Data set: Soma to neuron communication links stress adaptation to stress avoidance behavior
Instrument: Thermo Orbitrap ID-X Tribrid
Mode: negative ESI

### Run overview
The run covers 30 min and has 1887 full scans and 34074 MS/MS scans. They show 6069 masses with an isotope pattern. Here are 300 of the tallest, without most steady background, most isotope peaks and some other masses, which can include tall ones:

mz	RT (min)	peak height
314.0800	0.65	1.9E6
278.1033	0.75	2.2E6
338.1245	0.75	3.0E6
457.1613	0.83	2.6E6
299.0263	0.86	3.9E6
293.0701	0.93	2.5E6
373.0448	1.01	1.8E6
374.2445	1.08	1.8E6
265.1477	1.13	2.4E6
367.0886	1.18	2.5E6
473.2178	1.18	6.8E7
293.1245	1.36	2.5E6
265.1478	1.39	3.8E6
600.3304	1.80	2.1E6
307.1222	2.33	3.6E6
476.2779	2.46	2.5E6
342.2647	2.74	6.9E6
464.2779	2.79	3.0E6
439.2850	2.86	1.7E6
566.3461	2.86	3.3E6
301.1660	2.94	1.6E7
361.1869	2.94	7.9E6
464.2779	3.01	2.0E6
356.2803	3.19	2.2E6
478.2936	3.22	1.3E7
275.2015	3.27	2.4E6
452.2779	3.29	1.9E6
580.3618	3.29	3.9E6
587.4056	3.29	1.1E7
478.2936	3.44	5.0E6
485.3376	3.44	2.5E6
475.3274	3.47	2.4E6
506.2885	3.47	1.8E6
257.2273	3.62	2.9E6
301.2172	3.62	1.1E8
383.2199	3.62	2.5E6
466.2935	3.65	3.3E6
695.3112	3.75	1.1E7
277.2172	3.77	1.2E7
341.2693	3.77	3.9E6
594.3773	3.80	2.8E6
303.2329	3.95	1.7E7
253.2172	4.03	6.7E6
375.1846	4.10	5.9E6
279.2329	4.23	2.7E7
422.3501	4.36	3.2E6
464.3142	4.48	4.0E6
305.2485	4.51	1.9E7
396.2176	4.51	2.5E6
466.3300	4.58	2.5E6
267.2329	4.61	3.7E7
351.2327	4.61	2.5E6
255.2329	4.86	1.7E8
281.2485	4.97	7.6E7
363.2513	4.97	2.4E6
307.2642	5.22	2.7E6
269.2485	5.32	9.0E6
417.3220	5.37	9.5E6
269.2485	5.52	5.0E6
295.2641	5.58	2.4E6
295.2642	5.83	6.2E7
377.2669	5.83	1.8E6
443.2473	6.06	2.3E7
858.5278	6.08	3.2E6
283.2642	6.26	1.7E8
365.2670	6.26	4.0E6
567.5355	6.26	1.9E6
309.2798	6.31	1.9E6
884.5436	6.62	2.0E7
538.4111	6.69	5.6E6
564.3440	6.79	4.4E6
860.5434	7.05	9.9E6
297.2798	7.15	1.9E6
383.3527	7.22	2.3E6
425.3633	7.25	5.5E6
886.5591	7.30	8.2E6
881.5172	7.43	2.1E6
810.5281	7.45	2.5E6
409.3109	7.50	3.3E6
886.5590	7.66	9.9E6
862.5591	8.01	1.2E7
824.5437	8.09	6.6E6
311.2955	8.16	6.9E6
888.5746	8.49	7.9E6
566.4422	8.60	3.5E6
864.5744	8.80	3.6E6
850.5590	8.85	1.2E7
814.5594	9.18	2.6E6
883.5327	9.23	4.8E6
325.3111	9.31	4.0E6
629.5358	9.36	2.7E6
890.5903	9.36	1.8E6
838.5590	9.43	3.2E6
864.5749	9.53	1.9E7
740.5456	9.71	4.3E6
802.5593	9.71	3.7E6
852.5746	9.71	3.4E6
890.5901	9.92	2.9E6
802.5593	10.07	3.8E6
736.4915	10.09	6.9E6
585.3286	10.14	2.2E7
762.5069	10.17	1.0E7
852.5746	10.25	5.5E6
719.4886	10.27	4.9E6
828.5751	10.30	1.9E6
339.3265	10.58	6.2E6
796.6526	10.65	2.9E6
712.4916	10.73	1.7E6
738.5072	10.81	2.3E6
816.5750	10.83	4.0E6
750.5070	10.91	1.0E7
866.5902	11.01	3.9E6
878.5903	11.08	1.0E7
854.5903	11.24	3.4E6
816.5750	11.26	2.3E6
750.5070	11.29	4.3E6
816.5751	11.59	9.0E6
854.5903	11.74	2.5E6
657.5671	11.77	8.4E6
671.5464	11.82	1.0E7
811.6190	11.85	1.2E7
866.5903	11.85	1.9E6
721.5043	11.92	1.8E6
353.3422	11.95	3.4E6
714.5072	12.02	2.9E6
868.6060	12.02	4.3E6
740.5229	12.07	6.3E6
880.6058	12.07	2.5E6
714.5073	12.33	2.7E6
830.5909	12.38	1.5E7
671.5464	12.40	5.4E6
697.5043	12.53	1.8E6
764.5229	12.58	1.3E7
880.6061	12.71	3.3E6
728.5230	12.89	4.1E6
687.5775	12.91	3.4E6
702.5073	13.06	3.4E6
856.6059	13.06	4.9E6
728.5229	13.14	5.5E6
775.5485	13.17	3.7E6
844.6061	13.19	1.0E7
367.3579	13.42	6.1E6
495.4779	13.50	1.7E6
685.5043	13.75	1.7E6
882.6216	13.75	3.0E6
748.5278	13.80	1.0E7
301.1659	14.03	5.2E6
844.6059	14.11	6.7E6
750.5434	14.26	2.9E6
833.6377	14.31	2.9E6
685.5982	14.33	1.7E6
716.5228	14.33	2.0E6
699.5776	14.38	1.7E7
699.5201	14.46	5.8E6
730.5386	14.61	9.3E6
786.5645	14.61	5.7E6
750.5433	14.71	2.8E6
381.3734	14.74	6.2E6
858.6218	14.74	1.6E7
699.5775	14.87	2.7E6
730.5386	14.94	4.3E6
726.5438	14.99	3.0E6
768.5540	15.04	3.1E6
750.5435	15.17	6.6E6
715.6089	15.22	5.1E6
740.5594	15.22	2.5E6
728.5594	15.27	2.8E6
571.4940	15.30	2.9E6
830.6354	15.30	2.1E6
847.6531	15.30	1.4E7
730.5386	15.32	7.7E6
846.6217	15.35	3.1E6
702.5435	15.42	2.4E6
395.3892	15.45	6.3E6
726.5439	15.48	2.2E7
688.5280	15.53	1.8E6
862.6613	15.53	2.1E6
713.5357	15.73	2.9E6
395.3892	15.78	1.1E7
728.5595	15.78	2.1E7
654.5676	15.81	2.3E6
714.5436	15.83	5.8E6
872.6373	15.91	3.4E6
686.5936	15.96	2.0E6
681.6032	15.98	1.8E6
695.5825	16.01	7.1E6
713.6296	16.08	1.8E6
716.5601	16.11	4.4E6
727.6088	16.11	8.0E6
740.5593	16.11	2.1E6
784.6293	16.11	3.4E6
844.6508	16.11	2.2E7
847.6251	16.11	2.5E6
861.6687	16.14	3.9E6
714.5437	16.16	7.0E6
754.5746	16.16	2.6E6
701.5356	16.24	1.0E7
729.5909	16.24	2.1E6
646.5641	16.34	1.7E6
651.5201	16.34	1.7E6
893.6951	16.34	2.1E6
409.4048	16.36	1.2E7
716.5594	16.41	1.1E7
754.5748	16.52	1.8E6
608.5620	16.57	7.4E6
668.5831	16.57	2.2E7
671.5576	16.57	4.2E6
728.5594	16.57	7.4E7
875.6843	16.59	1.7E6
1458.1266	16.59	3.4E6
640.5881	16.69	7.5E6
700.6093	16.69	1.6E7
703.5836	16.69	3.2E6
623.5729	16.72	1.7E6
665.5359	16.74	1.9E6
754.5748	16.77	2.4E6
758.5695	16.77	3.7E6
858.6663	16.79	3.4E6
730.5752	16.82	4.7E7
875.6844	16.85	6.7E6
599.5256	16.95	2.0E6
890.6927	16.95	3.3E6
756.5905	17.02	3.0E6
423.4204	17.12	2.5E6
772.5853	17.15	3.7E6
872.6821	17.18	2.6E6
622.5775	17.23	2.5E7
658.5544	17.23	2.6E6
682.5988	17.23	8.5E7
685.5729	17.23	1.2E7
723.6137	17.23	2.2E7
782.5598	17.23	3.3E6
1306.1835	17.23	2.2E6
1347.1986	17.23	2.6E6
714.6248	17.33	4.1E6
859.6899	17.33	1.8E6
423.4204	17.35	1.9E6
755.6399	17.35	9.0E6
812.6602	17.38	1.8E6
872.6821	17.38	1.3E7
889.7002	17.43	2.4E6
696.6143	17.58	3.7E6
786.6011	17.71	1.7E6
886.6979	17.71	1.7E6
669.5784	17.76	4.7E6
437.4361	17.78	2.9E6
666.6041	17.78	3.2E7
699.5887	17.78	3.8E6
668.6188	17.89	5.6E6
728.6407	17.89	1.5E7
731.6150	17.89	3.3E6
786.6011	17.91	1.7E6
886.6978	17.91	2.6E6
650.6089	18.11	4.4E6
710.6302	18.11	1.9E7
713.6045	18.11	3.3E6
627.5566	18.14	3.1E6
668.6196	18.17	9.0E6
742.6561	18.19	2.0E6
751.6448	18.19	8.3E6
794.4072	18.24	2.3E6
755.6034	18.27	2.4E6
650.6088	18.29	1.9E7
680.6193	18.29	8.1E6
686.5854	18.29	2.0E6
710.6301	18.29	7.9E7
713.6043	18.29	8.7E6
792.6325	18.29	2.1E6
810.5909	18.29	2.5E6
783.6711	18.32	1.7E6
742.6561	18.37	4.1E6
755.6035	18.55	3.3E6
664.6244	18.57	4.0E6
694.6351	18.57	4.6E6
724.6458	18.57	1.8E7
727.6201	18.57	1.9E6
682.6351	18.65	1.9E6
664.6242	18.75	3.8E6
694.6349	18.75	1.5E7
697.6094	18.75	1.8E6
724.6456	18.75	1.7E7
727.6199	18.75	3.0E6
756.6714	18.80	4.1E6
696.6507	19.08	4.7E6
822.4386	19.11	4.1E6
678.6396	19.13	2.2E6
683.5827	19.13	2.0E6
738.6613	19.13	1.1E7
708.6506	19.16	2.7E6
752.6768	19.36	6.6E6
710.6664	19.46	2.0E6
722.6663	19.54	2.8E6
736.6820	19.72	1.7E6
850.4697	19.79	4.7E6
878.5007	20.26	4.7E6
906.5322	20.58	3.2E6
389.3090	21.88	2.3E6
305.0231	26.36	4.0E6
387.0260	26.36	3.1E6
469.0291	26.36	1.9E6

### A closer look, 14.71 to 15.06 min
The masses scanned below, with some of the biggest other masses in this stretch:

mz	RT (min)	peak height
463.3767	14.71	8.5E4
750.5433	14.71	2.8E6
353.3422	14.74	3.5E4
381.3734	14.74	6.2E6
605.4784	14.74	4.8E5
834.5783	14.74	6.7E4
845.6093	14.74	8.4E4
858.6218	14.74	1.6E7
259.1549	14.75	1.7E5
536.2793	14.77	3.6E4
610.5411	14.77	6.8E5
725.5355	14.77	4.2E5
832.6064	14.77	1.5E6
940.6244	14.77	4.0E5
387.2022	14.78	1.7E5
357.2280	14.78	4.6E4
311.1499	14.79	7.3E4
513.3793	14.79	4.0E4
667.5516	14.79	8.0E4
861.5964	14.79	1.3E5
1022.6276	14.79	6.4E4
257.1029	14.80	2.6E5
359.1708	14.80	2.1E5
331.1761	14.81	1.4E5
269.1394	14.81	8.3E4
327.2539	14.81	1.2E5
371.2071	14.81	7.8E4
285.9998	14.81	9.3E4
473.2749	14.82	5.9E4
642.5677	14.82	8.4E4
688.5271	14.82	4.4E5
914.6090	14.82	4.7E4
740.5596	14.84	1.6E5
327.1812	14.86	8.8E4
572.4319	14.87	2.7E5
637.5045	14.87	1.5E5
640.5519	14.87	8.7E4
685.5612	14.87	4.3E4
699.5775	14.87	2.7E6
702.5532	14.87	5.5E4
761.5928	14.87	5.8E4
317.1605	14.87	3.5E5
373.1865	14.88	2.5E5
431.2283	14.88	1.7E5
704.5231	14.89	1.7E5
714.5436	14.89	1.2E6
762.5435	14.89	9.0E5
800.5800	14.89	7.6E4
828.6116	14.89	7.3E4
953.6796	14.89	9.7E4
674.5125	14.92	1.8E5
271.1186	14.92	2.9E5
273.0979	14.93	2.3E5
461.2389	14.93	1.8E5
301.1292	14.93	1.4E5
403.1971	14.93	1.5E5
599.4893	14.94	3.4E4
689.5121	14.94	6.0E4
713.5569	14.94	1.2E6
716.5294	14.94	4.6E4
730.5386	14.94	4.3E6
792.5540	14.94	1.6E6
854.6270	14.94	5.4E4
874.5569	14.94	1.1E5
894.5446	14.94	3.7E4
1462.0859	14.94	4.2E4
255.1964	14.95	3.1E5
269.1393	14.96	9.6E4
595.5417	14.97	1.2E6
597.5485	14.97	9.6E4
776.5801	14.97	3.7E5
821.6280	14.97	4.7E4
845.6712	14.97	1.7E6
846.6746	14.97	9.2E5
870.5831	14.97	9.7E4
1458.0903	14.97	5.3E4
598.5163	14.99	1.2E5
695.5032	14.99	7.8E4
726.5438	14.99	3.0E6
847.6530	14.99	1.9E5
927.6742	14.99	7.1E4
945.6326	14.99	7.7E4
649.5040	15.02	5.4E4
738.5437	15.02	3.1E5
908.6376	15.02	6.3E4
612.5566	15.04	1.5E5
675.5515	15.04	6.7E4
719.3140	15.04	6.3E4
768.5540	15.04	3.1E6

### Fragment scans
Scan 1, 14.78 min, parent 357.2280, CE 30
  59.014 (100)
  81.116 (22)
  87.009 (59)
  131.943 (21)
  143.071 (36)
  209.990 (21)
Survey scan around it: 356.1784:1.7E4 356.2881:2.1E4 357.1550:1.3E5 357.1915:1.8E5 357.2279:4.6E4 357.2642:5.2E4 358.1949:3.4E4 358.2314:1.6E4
Ion formula probably C19H33O6-. Estimated probability 0.64. The spectrum may be mixed.
Peak assignments: m/z 59.014 C2H3O2- | m/z 87.009 C3H3O3- | m/z 143.071 C7H11O3-

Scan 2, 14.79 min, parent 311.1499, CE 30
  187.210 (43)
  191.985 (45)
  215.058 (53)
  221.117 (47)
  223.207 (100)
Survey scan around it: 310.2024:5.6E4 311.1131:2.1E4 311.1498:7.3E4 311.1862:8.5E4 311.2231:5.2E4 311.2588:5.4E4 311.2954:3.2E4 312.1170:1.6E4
Ion formula probably C16H23O6-. Another ion of the same compound would help confirm this. The spectrum may be mixed.

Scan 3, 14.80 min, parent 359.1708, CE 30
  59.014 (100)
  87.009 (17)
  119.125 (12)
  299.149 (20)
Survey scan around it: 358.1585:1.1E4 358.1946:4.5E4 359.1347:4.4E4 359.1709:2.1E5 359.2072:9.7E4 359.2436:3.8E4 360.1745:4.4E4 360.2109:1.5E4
The ion is C17H27O8-. Estimated probability 0.96.
Peak assignments: m/z 59.014 C2H3O2- | m/z 87.009 C3H3O3-

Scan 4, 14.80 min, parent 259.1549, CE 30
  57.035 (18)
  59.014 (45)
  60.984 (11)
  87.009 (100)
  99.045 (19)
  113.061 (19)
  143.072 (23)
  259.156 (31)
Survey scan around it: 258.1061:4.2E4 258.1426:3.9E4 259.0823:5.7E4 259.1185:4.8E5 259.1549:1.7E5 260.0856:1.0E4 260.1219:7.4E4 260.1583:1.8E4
The ion is C13H23O5-. Estimated probability 1.00.
Peak assignments: m/z 57.035 C3H5O- | m/z 59.014 C2H3O2- | m/z 87.009 C3H3O3- | m/z 99.045 C5H7O2- | m/z 113.061 C6H9O2- | m/z 143.072 C7H11O3- | m/z 259.156 C13H23O5- precursor

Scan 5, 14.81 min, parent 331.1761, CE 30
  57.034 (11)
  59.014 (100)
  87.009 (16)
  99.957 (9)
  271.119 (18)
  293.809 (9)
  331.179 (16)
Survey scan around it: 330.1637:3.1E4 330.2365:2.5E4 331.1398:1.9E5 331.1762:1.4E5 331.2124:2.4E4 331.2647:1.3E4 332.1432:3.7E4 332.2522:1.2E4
The ion is C16H27O7-. Estimated probability 0.98.
Peak assignments: m/z 57.034 C3H5O- | m/z 59.014 C2H3O2- | m/z 87.009 C3H3O3- | m/z 271.119 C13H19O6- (loss of C3H8O) | m/z 331.179 C16H27O7- precursor

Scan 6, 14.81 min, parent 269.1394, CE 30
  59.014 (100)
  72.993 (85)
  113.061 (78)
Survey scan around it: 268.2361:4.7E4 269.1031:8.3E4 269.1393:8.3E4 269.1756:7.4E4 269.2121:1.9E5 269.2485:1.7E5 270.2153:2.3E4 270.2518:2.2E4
The ion is C14H21O5-. Estimated probability 0.97.
Peak assignments: m/z 59.014 C2H3O2- | m/z 72.993 C2HO3- | m/z 113.061 C6H9O2-

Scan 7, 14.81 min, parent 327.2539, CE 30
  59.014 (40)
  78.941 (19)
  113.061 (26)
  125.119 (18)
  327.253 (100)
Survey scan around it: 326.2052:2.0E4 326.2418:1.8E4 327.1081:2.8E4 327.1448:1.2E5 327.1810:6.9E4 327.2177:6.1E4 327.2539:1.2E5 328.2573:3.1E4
The ion is C19H35O4-. Estimated probability 0.92.
Peak assignments: m/z 59.014 C2H3O2- | m/z 113.061 C6H9O2- | m/z 327.253 C19H35O4- precursor

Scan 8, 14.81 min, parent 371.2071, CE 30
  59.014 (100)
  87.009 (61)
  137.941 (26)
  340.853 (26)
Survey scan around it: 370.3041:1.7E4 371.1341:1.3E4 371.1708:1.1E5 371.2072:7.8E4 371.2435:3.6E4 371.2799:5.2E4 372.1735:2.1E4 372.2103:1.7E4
The ion is C19H31O7-. Estimated probability 0.96.
Peak assignments: m/z 59.014 C2H3O2- | m/z 87.009 C3H3O3-

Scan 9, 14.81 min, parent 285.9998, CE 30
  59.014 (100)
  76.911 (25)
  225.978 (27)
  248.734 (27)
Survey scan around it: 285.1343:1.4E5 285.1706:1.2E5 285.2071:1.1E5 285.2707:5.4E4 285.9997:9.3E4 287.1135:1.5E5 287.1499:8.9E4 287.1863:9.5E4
Reads as inorganic or metal-containing ion. Estimated probability 0.65. The spectrum may be mixed.

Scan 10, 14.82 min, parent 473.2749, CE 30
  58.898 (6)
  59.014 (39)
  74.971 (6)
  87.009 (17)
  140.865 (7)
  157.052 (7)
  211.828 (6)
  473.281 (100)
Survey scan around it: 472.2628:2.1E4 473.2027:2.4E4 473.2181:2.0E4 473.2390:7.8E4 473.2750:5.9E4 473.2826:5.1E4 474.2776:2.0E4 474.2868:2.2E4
Unassigned. The spectrum may be mixed.

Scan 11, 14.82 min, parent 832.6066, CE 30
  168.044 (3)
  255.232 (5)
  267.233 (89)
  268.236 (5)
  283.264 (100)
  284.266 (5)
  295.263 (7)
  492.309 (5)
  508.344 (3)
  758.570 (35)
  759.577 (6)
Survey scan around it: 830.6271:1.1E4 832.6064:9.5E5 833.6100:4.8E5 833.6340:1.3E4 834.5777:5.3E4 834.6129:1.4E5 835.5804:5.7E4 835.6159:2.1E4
[M+CH3COO]- of PC 17:1_18:0, C43H84NO8P (rule-based lipid annotation).
Peak assignments: m/z 255.232 C16H31O2- | m/z 267.233 C17H31O2- | m/z 283.264 C18H35O2- | m/z 492.309 C24H47NO7P- | m/z 758.570 C42H81NO8P- (loss of C3H6O2)

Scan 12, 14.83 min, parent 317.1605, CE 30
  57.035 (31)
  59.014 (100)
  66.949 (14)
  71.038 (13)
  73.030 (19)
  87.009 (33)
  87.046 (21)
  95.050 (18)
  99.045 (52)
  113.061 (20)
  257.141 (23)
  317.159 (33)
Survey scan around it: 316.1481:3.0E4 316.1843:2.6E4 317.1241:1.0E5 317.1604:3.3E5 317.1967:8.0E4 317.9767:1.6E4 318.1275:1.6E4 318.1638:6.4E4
The ion is C15H25O7-. Estimated probability 0.92.
Peak assignments: m/z 57.035 C3H5O- | m/z 59.014 C2H3O2- | m/z 73.030 C3H5O2- | m/z 87.009 C3H3O3- | m/z 87.046 C4H7O2- | m/z 95.050 C6H7O- | m/z 99.045 C5H7O2- | m/z 113.061 C6H9O2- | m/z 317.159 C15H25O7- precursor

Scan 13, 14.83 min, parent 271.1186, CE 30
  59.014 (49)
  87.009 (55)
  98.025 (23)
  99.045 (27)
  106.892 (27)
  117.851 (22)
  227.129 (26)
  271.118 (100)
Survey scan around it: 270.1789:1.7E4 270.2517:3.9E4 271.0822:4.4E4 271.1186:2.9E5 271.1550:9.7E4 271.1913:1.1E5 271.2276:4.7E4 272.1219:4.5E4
The ion is C13H19O6-. Estimated probability 0.99.
Peak assignments: m/z 59.014 C2H3O2- | m/z 87.009 C3H3O3- | m/z 99.045 C5H7O2- | m/z 227.129 C12H19O4- (loss of CO2) | m/z 271.118 C13H19O6- precursor

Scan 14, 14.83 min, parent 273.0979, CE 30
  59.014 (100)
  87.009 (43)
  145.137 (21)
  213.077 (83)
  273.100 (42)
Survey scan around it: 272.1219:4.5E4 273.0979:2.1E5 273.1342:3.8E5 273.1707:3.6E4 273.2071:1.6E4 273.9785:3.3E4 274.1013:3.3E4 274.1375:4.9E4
The ion is C12H17O7-. Estimated probability 0.99.
Peak assignments: m/z 59.014 C2H3O2- | m/z 87.009 C3H3O3- | m/z 213.077 C10H13O5- (loss of C2H4O2) | m/z 273.100 C12H17O7- precursor

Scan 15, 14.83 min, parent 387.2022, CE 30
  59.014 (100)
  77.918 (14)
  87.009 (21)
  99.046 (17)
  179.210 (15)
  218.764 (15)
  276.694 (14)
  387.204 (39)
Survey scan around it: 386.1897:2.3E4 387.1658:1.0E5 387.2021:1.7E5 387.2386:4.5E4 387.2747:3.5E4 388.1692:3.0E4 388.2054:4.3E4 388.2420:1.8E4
The ion is C19H31O8-. Estimated probability 0.99.
Peak assignments: m/z 59.014 C2H3O2- | m/z 87.009 C3H3O3- | m/z 99.046 C5H7O2- | m/z 387.204 C19H31O8- precursor

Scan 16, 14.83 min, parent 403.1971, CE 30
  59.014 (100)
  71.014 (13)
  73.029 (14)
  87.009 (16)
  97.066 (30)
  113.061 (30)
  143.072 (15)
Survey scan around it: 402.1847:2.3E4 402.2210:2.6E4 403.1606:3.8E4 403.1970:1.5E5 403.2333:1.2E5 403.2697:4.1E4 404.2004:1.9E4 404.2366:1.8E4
The ion is C19H31O9-. Estimated probability 0.99.
Peak assignments: m/z 59.014 C2H3O2- | m/z 71.014 C3H3O2- | m/z 73.029 C3H5O2- | m/z 87.009 C3H3O3- | m/z 97.066 C6H9O- | m/z 113.061 C6H9O2- | m/z 143.072 C7H11O3-

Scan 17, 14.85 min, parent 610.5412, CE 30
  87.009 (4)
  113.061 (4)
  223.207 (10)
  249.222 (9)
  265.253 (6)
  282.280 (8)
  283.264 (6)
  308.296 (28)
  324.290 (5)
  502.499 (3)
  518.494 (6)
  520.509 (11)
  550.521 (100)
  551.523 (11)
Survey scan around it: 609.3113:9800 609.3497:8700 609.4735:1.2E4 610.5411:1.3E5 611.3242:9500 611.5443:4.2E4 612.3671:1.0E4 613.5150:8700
Likely formula C35H69NO3 ([M+CH3COO]-, ion C37H72NO5-). Estimated probability 0.97. Class: Sphingolipids.
Peak assignments: m/z 113.061 C6H9O2- | m/z 223.207 C15H27O- | m/z 249.222 C17H29O- | m/z 265.253 C18H33O- | m/z 282.280 C18H36NO- | m/z 283.264 C18H35O2- | m/z 308.296 C20H38NO- | m/z 324.290 C20H38NO2- | m/z 518.494 C34H64NO2- (loss of C3H8O3) | m/z 520.509 C34H66NO2- (loss of C3H6O3) | m/z 550.521 C35H68NO3- (loss of C2H4O2)

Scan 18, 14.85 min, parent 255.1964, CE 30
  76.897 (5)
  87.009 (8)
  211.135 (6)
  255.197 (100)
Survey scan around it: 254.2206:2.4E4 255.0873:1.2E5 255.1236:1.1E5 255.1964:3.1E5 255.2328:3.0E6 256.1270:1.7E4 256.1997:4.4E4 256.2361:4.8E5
The ion is C15H27O3-. Estimated probability 0.97.
Peak assignments: m/z 87.009 C3H3O3- | m/z 211.135 C12H19O3- (loss of C3H8) | m/z 255.197 C15H27O3- precursor

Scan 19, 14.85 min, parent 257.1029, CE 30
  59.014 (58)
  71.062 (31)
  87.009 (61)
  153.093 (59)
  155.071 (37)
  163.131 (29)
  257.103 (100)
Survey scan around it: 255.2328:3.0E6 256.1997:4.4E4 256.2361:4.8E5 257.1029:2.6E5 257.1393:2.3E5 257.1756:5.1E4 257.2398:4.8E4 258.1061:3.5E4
The ion is C12H17O6-. Estimated probability 0.98.
Peak assignments: m/z 59.014 C2H3O2- | m/z 87.009 C3H3O3- | m/z 153.093 C9H13O2- | m/z 155.071 C8H11O3- | m/z 257.103 C12H17O6- precursor

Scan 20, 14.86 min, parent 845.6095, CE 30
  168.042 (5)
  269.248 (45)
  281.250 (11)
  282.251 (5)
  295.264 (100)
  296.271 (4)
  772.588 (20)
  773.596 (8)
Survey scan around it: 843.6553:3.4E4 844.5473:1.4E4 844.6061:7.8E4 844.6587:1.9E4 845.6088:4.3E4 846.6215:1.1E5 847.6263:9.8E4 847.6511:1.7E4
Ion formula probably C46H87NO10P-.

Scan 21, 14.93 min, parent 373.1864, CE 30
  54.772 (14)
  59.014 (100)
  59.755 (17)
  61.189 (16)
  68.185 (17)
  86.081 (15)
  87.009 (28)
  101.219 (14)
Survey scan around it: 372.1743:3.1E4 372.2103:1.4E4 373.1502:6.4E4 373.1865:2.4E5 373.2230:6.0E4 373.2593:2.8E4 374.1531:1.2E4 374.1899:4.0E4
The ion is C18H29O8-. Estimated probability 0.94.
Peak assignments: m/z 59.014 C2H3O2- | m/z 87.009 C3H3O3-

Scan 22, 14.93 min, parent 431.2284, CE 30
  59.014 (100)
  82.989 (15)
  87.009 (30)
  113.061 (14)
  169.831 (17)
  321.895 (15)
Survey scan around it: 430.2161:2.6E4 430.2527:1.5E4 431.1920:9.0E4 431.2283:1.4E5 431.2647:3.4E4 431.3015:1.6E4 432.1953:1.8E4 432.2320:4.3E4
The ion is C21H35O9-. This scan alone may not settle the call. Estimated probability 0.94. The spectrum may be mixed.
Peak assignments: m/z 59.014 C2H3O2- | m/z 87.009 C3H3O3- | m/z 113.061 C6H9O2-

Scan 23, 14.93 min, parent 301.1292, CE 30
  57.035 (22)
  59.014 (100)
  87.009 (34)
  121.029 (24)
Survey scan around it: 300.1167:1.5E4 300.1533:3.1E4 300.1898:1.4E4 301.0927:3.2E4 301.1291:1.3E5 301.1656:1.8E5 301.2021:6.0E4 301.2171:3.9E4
Ion formula probably C14H21O7-. Estimated probability 0.68. The spectrum may be mixed.
Peak assignments: m/z 57.035 C3H5O- | m/z 59.014 C2H3O2- | m/z 87.009 C3H3O3- | m/z 121.029 C7H5O2-

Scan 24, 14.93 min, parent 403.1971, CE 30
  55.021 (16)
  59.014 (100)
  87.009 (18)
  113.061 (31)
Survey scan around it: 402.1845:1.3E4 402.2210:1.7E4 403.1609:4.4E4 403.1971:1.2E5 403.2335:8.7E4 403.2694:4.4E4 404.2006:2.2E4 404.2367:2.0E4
Ion formula probably C19H31O9-. Estimated probability 0.85. The spectrum may be mixed.
Peak assignments: m/z 59.014 C2H3O2- | m/z 87.009 C3H3O3- | m/z 113.061 C6H9O2-

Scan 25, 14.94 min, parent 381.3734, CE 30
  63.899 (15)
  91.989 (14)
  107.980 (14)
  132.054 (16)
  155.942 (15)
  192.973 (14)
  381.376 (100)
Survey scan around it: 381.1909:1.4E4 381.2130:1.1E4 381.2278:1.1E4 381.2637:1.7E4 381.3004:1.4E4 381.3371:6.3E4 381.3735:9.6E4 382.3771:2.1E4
Ion formula probably C25H49O2-. The spectrum may be mixed.

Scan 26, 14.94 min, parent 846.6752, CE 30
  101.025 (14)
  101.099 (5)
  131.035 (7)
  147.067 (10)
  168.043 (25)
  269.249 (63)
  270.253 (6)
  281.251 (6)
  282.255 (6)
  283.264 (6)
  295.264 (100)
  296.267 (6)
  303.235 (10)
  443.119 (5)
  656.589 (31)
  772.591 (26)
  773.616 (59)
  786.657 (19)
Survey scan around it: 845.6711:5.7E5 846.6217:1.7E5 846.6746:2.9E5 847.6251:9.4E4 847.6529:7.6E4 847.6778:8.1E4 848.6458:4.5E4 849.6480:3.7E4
No annotation.

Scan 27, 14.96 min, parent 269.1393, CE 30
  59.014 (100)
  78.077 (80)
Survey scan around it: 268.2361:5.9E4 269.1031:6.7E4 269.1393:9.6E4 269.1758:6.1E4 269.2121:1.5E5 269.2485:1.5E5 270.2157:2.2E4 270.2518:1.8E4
Ion formula probably C14H21O5-. This scan alone may not settle the call. Estimated probability 0.85. The spectrum may be mixed.
Peak assignments: m/z 59.014 C2H3O2-

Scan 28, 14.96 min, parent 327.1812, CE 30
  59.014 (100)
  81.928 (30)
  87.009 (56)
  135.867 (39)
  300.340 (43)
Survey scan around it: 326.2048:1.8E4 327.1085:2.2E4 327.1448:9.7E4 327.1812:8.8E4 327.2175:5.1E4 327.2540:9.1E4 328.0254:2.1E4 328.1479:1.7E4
Ion formula probably C17H27O6-. Estimated probability 0.85. The spectrum may be mixed.
Peak assignments: m/z 59.014 C2H3O2- | m/z 87.009 C3H3O3-

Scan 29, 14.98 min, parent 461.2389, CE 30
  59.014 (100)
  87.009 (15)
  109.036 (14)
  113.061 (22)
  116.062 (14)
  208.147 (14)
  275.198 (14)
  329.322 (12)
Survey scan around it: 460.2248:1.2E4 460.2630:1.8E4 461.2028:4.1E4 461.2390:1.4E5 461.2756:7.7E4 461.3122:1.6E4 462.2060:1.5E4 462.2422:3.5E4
Ion formula probably C22H37O10-. Estimated probability 0.62. The spectrum may be mixed.
Peak assignments: m/z 59.014 C2H3O2- | m/z 87.009 C3H3O3- | m/z 113.061 C6H9O2- | m/z 116.062 C9H8-• | m/z 208.147 C13H20O2-•

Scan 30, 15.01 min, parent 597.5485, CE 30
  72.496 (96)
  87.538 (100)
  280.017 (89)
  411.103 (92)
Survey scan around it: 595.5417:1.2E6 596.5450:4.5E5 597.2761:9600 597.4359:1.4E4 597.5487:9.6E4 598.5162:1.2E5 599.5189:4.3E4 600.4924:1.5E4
Ion formula probably C36H71N2O4-. What was isolated is the M+2 isotope of that ion.

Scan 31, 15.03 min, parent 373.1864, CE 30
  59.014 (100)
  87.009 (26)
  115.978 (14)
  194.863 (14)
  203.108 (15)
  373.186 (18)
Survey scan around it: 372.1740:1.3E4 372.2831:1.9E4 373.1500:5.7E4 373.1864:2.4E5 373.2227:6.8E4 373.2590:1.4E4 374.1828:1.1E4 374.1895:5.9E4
Ion formula probably C18H29O8-. Estimated probability 0.90.
Peak assignments: m/z 59.014 C2H3O2- | m/z 87.009 C3H3O3- | m/z 203.108 C13H15O2- | m/z 373.186 C18H29O8- precursor

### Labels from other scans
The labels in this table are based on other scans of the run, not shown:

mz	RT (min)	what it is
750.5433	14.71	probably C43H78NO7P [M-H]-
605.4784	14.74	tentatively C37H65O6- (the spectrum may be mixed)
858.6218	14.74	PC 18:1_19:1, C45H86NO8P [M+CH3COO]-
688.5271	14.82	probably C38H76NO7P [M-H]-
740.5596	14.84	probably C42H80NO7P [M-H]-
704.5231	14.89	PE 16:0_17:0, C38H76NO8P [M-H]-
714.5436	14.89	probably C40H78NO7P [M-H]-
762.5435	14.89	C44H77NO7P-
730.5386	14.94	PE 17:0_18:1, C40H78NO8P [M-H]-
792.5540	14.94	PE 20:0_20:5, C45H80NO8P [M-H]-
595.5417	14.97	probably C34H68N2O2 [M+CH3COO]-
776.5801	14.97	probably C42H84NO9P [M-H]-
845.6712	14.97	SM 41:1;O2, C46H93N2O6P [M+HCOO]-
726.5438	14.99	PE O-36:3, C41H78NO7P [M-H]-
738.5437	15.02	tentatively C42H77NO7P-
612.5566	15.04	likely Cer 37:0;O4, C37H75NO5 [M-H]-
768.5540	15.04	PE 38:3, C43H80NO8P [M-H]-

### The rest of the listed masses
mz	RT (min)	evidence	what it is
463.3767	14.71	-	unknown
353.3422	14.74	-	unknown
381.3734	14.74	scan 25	tentatively C25H49O2- (the spectrum may be mixed)
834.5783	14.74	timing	probably [M+Cl]- of the molecule that gives 858.6218 (PC 18:1_19:1)
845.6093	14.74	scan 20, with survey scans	probably an isotope peak of 844.6057
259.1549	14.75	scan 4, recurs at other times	C13H23O5- (perhaps background, or a peak's tail)
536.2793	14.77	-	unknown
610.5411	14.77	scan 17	probably C35H69NO3 [M+CH3COO]-
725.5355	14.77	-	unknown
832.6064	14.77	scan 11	PC 17:1_18:0, C43H84NO8P [M+CH3COO]-
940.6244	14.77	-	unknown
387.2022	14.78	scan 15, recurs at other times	C19H31O8- (perhaps background, or a peak's tail)
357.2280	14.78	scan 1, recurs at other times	tentatively C19H33O6- (the spectrum may be mixed) (perhaps background, or a peak's tail)
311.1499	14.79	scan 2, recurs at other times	tentatively C16H23O6- (the spectrum may be mixed) (perhaps background, or a peak's tail)
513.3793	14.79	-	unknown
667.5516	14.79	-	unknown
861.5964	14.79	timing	probably [M+NO3]- of the molecule that gives 858.6218 (PC 18:1_19:1)
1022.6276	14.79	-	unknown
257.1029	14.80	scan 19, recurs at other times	C12H17O6- (perhaps background, or a peak's tail)
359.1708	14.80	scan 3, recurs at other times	C17H27O8- (perhaps background, or a peak's tail)
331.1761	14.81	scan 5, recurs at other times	C16H27O7- (perhaps background, or a peak's tail)
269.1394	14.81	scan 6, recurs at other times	C14H21O5- (perhaps background, or a peak's tail)
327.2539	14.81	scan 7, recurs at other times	C19H35O4- (perhaps background, or a peak's tail)
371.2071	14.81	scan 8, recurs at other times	C19H31O7- (perhaps background, or a peak's tail)
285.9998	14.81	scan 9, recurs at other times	probably an inorganic or metal-containing ion (perhaps background, or a peak's tail)
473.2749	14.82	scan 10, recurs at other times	unknown (perhaps background, or a peak's tail)
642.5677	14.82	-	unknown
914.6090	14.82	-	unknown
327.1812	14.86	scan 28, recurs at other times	tentatively C17H27O6- (the spectrum may be mixed) (perhaps background, or a peak's tail)
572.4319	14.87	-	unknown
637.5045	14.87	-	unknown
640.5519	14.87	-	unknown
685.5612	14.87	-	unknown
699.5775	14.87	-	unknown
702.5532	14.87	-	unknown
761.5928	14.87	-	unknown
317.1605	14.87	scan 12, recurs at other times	C15H25O7- (perhaps background, or a peak's tail)
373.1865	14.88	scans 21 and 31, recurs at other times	C18H29O8- (perhaps background, or a peak's tail)
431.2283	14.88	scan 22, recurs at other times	probably C21H35O9- (the spectrum may be mixed) (perhaps background, or a peak's tail)
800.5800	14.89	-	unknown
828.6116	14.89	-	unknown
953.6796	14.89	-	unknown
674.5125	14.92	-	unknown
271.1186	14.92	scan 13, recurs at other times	C13H19O6- (perhaps background, or a peak's tail)
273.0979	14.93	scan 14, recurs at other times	C12H17O7- (perhaps background, or a peak's tail)
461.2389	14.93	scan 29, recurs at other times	tentatively C22H37O10- (the spectrum may be mixed) (perhaps background, or a peak's tail)
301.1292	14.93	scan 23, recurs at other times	tentatively C14H21O7- (the spectrum may be mixed) (perhaps background, or a peak's tail)
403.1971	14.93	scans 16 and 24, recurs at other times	C19H31O9- (perhaps background, or a peak's tail)
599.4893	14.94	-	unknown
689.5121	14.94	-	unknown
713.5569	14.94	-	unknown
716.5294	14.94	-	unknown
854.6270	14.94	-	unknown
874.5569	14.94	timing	probably [M-H+CH3COONa]- of the molecule that gives 792.5540 (PE 20:0_20:5)
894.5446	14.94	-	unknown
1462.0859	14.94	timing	probably [2M-H]- of the molecule that gives 730.5386 (PE 17:0_18:1)
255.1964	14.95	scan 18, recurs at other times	C15H27O3- (perhaps background, or a peak's tail)
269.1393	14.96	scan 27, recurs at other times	tentatively C14H21O5- (the spectrum may be mixed) (perhaps background, or a peak's tail)
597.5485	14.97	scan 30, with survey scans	probably an isotope peak of 595.5417
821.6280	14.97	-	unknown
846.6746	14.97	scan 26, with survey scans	probably an isotope peak of 845.6712
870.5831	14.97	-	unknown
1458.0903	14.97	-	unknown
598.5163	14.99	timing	probably [M+NO3]- of the molecule that gives 595.5417 (C34H68N2O2)
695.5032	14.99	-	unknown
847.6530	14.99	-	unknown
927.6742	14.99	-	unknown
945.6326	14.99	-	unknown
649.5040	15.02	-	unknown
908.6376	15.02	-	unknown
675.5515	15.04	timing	probably [M+NO3]- of the molecule that gives 612.5566 (likely Cer 37:0;O4)
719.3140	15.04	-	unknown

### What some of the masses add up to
- At 14.74 min, 3 masses probably come from one molecule, PC 18:1_19:1 (C45H86NO8P): 858.6218 [M+CH3COO]-, 834.5783 [M+Cl]- and 861.5964 [M+NO3]-.
- At 14.94 min, 2 masses probably come from one molecule, PE 17:0_18:1 (C40H78NO8P): 730.5386 [M-H]- and 1462.0859 [2M-H]-.
- At 14.94 min, 2 masses probably come from one molecule, PE 20:0_20:5 (C45H80NO8P): 792.5540 [M-H]- and 874.5569 [M-H+CH3COONa]-.
- At 14.97 min, 2 masses probably come from one molecule, C34H68N2O2: 595.5417 [M+CH3COO]- and 598.5163 [M+NO3]-.
- At 15.04 min, 2 masses probably come from one molecule, likely Cer 37:0;O4 (C37H75NO5): 612.5566 [M-H]- and 675.5515 [M+NO3]-.